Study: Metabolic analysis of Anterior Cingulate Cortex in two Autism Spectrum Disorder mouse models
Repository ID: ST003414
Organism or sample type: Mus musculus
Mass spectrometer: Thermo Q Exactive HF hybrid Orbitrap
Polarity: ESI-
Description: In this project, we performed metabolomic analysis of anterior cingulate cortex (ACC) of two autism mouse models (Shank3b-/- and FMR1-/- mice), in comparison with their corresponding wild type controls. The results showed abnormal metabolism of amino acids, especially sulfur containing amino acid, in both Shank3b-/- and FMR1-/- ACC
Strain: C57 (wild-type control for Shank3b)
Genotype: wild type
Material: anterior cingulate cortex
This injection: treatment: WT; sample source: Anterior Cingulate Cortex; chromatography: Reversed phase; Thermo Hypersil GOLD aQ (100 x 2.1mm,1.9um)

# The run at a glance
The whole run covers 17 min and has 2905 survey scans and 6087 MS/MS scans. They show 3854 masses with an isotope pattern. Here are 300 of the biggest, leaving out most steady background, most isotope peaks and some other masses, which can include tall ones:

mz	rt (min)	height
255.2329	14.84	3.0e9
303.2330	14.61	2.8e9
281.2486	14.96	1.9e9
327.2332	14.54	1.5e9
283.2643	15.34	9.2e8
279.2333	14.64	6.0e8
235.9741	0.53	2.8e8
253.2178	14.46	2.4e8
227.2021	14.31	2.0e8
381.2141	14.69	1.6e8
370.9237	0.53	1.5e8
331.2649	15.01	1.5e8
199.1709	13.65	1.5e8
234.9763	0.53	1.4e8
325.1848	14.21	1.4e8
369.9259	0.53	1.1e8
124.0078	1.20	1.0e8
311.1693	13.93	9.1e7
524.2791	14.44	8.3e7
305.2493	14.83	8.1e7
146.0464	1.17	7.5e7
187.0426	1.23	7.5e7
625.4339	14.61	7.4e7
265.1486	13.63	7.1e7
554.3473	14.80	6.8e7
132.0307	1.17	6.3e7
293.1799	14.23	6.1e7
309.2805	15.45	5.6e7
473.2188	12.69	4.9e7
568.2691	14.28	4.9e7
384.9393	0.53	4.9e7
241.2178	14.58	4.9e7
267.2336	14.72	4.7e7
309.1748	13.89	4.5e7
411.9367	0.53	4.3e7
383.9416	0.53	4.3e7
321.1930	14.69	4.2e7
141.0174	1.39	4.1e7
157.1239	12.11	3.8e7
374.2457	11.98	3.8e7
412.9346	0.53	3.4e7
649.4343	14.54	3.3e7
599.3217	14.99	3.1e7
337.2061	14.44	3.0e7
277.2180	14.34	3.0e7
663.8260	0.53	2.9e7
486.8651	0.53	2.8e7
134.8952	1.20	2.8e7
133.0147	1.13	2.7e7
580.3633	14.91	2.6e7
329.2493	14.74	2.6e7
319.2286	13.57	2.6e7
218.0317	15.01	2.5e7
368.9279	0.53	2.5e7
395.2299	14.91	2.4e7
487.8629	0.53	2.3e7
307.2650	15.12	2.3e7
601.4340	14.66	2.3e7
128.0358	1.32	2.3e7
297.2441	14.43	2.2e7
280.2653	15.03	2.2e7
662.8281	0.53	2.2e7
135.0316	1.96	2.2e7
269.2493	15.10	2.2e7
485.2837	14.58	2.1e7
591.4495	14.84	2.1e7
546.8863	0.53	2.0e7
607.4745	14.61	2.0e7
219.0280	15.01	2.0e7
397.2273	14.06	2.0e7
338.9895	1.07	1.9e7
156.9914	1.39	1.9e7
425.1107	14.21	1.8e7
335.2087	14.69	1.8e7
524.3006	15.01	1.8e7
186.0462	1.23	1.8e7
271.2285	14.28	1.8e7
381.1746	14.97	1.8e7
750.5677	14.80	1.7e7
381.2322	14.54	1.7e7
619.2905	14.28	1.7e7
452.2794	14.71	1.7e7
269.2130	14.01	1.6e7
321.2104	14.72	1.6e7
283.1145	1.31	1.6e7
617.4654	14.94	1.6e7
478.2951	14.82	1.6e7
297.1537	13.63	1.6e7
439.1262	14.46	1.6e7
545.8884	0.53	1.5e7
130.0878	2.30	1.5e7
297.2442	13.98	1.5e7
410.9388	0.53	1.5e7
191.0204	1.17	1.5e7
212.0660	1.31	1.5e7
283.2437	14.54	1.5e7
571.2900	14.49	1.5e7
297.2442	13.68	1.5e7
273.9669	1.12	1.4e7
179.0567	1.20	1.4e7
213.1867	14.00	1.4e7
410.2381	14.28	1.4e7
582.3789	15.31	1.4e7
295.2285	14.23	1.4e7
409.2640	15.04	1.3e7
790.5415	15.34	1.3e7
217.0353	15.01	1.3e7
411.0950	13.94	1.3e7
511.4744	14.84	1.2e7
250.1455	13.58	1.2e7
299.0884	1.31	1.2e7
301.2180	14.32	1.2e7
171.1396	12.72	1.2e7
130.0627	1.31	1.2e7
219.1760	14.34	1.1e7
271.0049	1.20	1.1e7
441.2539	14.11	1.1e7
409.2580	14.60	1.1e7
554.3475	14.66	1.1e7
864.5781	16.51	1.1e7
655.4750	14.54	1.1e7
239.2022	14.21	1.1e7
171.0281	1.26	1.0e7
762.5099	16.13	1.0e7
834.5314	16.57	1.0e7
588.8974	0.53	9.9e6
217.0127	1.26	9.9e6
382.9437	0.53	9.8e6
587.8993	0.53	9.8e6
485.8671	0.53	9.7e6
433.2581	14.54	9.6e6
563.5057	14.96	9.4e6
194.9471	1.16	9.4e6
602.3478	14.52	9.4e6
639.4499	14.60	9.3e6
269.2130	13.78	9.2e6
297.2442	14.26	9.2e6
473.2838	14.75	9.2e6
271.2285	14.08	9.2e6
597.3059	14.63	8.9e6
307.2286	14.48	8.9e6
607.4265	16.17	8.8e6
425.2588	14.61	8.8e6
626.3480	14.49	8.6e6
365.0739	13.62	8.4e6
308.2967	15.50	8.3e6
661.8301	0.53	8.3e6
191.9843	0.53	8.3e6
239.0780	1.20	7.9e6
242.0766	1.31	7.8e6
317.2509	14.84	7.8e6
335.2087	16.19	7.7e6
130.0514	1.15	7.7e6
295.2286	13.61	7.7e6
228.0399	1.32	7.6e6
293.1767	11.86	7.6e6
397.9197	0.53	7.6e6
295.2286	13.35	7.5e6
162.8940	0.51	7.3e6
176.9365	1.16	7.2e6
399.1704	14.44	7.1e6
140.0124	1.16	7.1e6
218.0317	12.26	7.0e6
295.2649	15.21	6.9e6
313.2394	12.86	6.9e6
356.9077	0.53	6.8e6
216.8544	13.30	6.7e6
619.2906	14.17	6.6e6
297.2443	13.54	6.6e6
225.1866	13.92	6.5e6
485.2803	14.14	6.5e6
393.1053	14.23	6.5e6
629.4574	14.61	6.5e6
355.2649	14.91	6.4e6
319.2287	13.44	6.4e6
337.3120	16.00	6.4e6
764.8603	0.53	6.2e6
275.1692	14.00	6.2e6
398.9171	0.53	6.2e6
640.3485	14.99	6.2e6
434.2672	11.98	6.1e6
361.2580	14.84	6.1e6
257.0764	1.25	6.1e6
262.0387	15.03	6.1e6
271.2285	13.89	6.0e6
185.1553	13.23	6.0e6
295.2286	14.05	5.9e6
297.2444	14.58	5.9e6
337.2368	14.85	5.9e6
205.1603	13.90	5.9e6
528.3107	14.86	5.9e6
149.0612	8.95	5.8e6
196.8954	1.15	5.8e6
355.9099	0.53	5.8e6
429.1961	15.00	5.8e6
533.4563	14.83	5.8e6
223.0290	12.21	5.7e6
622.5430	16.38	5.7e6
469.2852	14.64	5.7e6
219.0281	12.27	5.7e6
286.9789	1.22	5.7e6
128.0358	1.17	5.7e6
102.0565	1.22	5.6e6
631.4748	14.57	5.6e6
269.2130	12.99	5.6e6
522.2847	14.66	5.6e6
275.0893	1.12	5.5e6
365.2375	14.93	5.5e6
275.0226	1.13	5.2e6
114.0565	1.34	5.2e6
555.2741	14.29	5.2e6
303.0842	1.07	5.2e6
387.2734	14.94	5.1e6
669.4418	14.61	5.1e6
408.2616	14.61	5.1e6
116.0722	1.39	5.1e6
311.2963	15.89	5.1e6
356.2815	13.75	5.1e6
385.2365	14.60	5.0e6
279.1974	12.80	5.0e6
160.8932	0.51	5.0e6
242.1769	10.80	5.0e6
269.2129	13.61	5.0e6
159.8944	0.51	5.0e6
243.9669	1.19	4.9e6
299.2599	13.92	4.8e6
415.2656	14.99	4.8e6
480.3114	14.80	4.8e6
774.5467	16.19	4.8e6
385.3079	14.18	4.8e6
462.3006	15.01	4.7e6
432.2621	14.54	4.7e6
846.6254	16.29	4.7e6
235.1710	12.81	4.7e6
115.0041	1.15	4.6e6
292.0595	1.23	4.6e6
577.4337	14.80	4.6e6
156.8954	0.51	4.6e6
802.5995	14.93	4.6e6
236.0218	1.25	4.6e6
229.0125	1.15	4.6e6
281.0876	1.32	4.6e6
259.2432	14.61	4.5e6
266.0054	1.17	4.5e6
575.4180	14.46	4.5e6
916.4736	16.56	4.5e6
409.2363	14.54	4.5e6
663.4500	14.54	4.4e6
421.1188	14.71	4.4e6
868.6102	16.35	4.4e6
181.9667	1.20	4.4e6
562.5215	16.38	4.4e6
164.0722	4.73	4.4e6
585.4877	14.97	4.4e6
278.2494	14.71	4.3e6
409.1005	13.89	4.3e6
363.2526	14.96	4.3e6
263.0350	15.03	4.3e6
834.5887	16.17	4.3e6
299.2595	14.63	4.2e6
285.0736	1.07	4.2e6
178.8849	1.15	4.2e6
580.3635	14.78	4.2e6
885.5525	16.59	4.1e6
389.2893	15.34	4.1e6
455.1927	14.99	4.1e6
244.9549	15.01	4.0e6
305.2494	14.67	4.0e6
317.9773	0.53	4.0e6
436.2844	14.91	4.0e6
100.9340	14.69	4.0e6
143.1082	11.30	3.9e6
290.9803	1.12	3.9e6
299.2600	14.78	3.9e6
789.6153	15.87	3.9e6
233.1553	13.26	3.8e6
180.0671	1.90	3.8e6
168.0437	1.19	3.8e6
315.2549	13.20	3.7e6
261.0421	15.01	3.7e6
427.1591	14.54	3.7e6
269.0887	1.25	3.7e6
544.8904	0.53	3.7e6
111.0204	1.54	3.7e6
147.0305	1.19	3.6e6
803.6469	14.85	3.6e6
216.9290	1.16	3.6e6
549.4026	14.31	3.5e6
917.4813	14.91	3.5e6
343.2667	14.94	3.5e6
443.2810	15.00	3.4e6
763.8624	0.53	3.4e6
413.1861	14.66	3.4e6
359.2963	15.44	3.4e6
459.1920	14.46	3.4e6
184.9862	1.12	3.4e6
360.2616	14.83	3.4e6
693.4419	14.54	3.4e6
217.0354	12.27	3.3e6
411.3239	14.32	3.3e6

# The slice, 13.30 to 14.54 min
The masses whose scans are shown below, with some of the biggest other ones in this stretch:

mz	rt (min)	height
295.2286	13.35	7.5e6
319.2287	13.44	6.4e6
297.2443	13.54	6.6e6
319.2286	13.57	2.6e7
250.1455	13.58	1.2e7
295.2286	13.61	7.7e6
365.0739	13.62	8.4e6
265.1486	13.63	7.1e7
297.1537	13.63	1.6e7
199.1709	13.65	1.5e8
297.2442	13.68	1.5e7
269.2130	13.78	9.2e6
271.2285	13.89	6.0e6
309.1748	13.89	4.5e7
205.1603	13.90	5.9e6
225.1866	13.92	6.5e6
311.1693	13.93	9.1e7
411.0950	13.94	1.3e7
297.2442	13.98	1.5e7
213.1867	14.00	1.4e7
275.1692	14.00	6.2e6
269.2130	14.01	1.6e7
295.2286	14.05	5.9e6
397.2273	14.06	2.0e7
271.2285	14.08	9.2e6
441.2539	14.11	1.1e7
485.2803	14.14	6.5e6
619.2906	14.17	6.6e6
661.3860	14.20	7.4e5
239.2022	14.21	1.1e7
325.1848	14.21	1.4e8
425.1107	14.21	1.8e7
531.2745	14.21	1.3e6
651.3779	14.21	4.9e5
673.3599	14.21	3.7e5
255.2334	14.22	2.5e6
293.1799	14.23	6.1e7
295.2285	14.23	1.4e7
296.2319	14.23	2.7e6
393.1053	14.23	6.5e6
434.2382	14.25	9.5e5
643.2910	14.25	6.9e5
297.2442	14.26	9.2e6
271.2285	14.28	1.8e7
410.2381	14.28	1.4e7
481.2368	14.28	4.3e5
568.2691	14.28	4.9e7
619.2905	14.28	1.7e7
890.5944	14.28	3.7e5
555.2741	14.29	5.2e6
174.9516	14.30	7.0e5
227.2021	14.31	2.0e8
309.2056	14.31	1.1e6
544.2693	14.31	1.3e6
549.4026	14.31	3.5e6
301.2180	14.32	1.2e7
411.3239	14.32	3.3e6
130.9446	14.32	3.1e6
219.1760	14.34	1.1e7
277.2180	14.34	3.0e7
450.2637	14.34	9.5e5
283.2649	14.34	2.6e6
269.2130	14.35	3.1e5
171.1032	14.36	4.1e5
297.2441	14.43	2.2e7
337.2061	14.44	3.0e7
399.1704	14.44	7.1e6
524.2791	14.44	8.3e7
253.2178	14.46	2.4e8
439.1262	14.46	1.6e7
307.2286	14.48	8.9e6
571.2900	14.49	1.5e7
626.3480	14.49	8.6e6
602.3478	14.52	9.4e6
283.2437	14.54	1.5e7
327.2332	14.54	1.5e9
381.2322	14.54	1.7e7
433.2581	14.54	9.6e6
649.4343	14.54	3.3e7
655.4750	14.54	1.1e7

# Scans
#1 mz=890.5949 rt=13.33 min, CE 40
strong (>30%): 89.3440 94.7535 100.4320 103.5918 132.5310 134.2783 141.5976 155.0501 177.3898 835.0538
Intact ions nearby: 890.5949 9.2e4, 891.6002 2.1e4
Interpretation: Ion formula C50H85NO10P-; adduct and structure open. A better scan would help confirm this. Some main peaks are unassigned, so the spectrum may be mixed.

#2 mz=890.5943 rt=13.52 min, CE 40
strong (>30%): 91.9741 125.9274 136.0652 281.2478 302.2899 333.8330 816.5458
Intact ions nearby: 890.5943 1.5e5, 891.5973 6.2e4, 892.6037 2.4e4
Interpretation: Ion formula C50H85NO10P-; adduct and structure open. A better scan would help confirm this. Some main peaks are unassigned, so the spectrum may be mixed.

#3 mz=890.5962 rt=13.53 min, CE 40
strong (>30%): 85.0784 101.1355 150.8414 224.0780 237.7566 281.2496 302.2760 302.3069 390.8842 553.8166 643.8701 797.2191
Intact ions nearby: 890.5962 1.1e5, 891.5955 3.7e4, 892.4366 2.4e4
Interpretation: Best ion formula, uncertain: C50H85NO10P-. A better scan would help confirm this. Some main peaks are unassigned, so the spectrum may be mixed.

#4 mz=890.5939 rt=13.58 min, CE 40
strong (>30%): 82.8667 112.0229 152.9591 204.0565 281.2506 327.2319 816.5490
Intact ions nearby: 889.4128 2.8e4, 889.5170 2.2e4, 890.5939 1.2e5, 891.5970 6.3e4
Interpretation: Ion formula C50H85NO10P-; adduct and structure open.

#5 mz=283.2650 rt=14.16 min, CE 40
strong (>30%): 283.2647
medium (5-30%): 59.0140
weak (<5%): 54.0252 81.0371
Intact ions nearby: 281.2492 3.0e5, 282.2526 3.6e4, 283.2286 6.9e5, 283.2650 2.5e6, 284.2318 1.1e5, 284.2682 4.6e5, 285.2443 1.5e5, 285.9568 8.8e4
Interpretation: Ion formula C18H35O2-; adduct and structure open. May be an in-source fragment. (p = 1.00).
Fragment ions:
  283.2647 C18H35O2- precursor
  59.0140 C2H3O2-

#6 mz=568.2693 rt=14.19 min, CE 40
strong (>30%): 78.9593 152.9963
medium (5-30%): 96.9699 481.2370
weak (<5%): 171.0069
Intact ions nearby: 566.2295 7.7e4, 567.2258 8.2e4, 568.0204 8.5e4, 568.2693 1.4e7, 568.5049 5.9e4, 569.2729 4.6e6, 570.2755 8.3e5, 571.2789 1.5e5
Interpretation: Probably LPS 22:6, C28H44NO9P, as [M-H]-. (p = 0.87).
Fragment ions:
  481.2370 C25H38O7P- (loss of C3H5NO2)
  171.0069 C3H8O6P-
  152.9963 C3H6O5P-
  96.9699 H2O4P-
  78.9593 O3P-

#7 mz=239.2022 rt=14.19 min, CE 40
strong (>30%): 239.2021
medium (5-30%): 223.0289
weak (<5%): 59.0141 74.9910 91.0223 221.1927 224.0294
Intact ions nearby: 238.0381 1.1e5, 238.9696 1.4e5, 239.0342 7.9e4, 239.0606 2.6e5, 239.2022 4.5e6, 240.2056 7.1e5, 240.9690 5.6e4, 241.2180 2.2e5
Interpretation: Ion C15H27O2-, likely [M-H]- of C15H28O2; structure open.

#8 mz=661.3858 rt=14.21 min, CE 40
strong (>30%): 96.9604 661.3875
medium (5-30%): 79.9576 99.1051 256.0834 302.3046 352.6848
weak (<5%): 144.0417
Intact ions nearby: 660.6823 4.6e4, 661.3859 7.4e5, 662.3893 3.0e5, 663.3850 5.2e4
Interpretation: Ion C30H61O13S-, likely [M-H]- of C30H62O13S; structure open. A better scan would help confirm this. (p = 0.80).
Candidates for C30H62O13S [M-H]-, with the chance of each:
  CCCCCCCCCCCCOCCOCCOCCOCCOCCOCCOCCOCCOCCOS(=O)(=O)O, p=34%
  something else, p=66%
Fragment ions:
  661.3875 C30H61O13S- precursor
  96.9604 HO4S-

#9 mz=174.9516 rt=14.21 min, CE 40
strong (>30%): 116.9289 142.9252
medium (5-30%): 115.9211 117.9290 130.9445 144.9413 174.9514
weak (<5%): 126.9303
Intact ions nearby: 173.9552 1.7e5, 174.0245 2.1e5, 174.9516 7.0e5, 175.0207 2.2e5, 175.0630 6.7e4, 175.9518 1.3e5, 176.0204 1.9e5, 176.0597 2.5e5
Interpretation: Likely inorganic or metal-containing ion. (p = 0.80)

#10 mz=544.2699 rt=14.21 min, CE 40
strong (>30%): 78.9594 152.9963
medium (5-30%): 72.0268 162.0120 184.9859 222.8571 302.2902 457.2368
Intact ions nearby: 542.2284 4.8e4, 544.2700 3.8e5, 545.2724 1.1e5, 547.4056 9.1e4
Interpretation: Ion formula C26H43NO9P-; adduct and structure open. (p = 1.00).
Fragment ions:
  457.2368 C23H38O7P- (loss of C3H5NO2)
  184.9859 C3H6O7P-
  152.9963 C3H6O5P-
  78.9594 O3P-

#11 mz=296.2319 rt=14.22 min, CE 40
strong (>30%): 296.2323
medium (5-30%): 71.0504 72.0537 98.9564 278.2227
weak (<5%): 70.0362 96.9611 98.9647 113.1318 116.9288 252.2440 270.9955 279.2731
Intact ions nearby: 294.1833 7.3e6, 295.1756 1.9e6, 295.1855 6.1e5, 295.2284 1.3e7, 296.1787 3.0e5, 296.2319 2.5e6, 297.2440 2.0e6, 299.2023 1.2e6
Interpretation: Ion formula C18H31O3-; adduct and structure open. The selected precursor is its M+1 isotope peak.

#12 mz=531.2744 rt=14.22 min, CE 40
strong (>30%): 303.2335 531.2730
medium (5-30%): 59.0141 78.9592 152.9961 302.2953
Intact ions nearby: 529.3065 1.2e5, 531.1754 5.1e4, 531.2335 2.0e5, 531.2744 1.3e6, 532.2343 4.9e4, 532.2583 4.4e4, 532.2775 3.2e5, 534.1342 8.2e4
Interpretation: A weak lead: LPG 20:4, C26H45O9P, [M-H]-. (p = 0.55).
Fragment ions:
  531.2730 C26H44O9P- precursor
  303.2335 C20H31O2-
  152.9961 C3H6O5P-
  78.9592 O3P-
  59.0141 C2H3O2-

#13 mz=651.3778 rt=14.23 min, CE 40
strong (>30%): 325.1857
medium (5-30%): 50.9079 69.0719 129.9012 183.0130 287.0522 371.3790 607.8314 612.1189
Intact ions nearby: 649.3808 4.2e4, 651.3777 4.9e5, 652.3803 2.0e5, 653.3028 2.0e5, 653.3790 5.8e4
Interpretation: Best ion formula, uncertain: C36H59O6S2-. Another ion of the same compound would help confirm this. (p = 0.74).
Fragment ions:
  325.1857 C18H29O3S-
  183.0130 C8H7O3S-
  69.0719 C5H9-

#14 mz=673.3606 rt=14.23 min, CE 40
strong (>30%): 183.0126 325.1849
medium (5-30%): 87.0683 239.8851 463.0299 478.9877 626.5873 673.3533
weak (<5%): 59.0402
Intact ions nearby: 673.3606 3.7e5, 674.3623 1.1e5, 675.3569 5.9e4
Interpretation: Best formula C37H45F3N8O as [M-H]-; not identified further.

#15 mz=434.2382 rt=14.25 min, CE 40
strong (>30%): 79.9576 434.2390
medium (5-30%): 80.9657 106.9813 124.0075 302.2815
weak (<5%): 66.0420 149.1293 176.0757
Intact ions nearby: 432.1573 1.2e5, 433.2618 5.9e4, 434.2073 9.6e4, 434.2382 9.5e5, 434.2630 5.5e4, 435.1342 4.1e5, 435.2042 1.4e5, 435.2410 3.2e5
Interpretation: A weak lead: FA 22:6 amide of taurine, C24H37NO4S, [M-H]-. (p = 0.77).
Fragment ions:
  434.2390 C24H36NO4S- precursor
  176.0757 C7H14NO2S-
  124.0075 C2H6NO3S-
  106.9813 C2H3O3S-
  80.9657 HO3S-

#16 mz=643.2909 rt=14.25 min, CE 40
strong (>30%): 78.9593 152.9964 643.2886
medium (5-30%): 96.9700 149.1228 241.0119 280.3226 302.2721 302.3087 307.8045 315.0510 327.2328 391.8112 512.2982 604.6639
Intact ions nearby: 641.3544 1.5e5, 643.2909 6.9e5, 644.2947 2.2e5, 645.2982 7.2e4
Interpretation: lysophosphatidylinositol; LPI 22:6; C31H49O12P; [M-H]-.
Fragment ions:
  643.2886 C31H48O12P- precursor
  315.0510 C16H11O7-
  241.0119 C6H10O8P-
  152.9964 C3H6O5P-
  96.9700 H2O4P-
  78.9593 O3P-

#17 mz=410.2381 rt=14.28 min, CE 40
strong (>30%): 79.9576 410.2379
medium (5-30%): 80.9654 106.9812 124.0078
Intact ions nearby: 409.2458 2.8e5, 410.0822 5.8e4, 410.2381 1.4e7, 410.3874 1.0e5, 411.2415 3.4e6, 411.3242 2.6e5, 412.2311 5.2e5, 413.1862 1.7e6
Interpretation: A weak lead: FA 20:4 amide of taurine, C22H37NO4S, [M-H]-. (p = 0.51).
Fragment ions:
  410.2379 C22H36NO4S- precursor
  124.0078 C2H6NO3S-
  106.9812 C2H3O3S-
  80.9654 HO3S-

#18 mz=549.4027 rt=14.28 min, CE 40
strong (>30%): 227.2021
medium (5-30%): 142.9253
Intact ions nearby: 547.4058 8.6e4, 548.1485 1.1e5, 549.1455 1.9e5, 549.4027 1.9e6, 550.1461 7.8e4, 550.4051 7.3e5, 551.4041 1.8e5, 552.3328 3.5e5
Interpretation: Ranked ion formulas (unconfirmed): C29H57O9- 0.76. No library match.

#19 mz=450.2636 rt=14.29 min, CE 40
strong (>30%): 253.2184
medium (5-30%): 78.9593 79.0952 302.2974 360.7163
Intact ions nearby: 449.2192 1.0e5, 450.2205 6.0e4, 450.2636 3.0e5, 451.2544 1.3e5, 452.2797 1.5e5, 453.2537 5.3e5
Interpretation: Probably LPE 16:1, C21H42NO7P, as [M-H]-. (p = 0.82).
Fragment ions:
  253.2184 C16H29O2-
  78.9593 O3P-

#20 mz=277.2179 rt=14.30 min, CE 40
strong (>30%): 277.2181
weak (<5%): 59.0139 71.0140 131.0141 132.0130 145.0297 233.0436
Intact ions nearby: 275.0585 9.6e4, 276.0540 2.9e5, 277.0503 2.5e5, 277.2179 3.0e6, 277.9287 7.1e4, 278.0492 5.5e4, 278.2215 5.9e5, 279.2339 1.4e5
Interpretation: Best ion formula, uncertain: C18H29O2-.

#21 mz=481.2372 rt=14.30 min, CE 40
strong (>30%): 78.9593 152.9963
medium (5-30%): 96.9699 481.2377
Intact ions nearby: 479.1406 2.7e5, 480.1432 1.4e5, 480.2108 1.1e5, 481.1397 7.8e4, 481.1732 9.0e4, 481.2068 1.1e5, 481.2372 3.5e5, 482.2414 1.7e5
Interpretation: Comes out with scan 6, which has this ion among its fragments, so it may be a piece broken off in the ion source. Going by this scan only: Ion C25H38O7P-, likely [M-H]- of C25H39O7P; structure open. (p = 0.95).
Fragment ions:
  481.2377 C25H38O7P- precursor
  152.9963 C3H6O5P-
  96.9699 H2O4P-
  78.9593 O3P-

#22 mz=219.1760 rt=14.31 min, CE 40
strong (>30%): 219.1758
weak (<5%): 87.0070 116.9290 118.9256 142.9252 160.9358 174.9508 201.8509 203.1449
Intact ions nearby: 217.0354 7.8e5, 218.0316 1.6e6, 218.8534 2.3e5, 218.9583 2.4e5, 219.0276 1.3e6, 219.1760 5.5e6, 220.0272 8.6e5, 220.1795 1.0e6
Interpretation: Ion formula C15H23O-; adduct and structure open.

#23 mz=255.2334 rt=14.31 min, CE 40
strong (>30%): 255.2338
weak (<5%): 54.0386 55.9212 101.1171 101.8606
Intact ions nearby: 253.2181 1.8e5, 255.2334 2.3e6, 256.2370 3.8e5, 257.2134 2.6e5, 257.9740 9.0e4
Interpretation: Best ion formula, uncertain: C16H31O2-. May be an in-source fragment.

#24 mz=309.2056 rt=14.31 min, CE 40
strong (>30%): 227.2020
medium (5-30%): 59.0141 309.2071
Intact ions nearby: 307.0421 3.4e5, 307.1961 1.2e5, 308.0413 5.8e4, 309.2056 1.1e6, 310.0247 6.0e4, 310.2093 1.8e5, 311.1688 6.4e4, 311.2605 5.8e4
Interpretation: Ion C16H30NaO4-, likely [M-H+HCOONa]- of C15H30O2; structure open. Another ion of the same compound would help confirm this. (p = 0.89).
Fragment ions:
  309.2071 C16H30NaO4- precursor
  227.2020 C14H27O2- (loss of C2H3NaO2)
  59.0141 C2H3O2-

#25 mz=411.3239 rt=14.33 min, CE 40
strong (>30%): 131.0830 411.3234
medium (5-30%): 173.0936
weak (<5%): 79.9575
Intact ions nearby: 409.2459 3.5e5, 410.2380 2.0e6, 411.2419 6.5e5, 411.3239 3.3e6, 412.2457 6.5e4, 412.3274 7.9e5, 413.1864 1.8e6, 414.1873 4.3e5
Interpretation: Ion formula C23H43N2O4-; adduct and structure open. (p = 1.00).
Fragment ions:
  411.3234 C23H43N2O4- precursor
  173.0936 C7H13N2O3-
  131.0830 C5H11N2O2-

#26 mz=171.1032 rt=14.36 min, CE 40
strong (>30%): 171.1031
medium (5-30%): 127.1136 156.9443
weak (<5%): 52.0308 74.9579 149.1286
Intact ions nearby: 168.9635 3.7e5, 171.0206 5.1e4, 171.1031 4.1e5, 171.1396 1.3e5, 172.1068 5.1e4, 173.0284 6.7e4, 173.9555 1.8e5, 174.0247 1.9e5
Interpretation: Best ion formula, uncertain: C9H15O3-.

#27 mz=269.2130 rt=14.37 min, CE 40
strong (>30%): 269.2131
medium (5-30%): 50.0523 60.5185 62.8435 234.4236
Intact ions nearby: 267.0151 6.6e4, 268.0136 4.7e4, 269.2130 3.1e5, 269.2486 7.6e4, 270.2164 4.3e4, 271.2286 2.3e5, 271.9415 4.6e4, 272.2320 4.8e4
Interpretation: Best ion formula, uncertain: C16H29O3-. A better scan would help confirm this.

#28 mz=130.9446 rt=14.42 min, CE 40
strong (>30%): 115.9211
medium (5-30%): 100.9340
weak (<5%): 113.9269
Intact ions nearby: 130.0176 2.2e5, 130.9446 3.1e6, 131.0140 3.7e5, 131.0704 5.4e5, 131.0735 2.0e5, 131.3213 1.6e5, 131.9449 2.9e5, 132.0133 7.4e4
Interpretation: Likely inorganic or metal-containing ion. (p = 0.80)

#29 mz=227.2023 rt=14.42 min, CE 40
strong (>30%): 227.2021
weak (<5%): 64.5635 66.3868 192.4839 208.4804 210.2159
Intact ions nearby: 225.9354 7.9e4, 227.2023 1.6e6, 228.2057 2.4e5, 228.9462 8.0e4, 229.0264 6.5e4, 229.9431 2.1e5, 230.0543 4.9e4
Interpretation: Best ion formula, uncertain: C14H27O2-. A better scan would help confirm this.

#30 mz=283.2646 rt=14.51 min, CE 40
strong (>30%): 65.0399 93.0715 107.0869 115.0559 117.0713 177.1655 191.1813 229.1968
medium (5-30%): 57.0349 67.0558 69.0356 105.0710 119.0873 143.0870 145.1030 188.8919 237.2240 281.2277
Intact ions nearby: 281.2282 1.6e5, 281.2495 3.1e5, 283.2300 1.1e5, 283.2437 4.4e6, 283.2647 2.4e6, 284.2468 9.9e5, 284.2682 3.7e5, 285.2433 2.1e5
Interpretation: Ion formula C18H35O2-; adduct and structure open. A better scan would help confirm this. The spectrum may be mixed.

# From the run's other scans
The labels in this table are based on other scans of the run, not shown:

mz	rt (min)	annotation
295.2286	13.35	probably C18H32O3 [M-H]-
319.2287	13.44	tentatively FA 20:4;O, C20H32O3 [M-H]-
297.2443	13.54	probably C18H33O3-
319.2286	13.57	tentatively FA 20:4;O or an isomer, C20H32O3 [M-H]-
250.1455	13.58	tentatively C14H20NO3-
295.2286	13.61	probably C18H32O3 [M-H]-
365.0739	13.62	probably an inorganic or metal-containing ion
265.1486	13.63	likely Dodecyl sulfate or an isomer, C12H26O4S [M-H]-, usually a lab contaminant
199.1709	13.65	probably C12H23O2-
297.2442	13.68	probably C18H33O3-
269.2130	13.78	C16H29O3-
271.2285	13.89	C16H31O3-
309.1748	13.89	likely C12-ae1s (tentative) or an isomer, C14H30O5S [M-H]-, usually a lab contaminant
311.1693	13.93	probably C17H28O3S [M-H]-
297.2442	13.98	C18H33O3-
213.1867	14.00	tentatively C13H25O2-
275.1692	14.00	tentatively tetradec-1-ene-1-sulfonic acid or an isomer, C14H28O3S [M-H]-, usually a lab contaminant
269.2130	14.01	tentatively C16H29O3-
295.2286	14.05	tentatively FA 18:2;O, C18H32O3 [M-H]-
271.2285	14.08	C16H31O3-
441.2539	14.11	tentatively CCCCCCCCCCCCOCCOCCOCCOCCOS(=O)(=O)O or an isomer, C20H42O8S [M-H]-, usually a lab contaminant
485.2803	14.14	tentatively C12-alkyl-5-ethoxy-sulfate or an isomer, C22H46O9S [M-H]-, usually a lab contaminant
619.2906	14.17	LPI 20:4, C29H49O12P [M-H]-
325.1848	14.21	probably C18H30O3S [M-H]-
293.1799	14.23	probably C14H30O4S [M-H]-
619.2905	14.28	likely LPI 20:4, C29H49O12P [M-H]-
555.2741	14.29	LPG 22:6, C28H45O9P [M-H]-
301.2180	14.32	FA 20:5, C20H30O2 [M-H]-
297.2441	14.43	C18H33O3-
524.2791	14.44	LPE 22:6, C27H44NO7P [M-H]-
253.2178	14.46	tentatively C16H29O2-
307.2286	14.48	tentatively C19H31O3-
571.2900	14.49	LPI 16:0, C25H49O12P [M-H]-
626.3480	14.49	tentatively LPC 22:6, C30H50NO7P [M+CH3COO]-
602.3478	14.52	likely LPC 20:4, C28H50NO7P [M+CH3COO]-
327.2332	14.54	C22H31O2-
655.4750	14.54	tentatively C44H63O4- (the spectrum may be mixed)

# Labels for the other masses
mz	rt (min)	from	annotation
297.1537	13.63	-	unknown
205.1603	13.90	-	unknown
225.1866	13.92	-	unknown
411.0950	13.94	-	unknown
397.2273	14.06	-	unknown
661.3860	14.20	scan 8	probably C30H62O13S [M-H]-
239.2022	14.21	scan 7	probably C15H28O2 [M-H]-
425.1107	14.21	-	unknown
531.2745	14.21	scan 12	tentatively LPG 20:4, C26H45O9P [M-H]-
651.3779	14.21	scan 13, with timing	probably [2M-H]- of the molecule that gives 325.1848 (C18H30O3S)
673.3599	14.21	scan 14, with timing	probably C37H45F3N8O [M-H]-, though it may just be [2M+Na-2H]- of the molecule that gives 325.1848 (C18H30O3S)
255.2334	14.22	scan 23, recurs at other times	tentatively C16H31O2- (perhaps background, or a peak's tail)
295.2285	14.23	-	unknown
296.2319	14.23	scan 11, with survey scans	probably an isotope peak of 295.2285
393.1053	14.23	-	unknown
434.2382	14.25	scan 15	tentatively FA 22:6 amide of taurine, C24H37NO4S [M-H]-
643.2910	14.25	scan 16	LPI 22:6, C31H49O12P [M-H]-
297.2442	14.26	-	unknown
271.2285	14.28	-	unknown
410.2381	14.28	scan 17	tentatively FA 20:4 amide of taurine, C22H37NO4S [M-H]-
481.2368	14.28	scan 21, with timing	C25H38O7P-, probably an in-source fragment of the molecule that gives 568.2691 (likely LPS 22:6)
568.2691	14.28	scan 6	likely LPS 22:6, C28H44NO9P [M-H]-
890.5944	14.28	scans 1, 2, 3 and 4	probably C50H85NO10P- (the spectrum may be mixed)
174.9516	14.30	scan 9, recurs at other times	probably an inorganic or metal-containing ion (perhaps background, or a peak's tail)
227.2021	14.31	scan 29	tentatively C14H27O2-
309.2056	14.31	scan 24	probably C15H30O2 [M-H+HCOONa]-
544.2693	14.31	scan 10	C26H43NO9P-
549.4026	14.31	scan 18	unknown
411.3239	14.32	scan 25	C23H43N2O4-
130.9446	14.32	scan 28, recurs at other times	probably an inorganic or metal-containing ion (perhaps background, or a peak's tail)
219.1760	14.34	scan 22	probably C15H23O-
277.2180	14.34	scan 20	tentatively C18H29O2-
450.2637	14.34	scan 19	likely LPE 16:1, C21H42NO7P [M-H]-
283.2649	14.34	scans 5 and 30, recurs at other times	C18H35O2- (perhaps background, or a peak's tail)
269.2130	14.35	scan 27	tentatively C16H29O3-
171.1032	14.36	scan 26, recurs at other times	tentatively C9H15O3- (perhaps background, or a peak's tail)
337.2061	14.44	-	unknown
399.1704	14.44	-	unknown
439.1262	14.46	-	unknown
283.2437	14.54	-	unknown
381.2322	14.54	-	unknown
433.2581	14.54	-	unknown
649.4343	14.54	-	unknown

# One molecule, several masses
- At 14.21 min, 2 masses probably come from one molecule, C18H30O3S: 325.1848 [M-H]- and 651.3779 [2M-H]-.
- At 14.28 min, 2 masses probably come from one molecule, likely LPS 22:6 (C28H44NO9P): 568.2691 [M-H]- and 481.2368 fragment.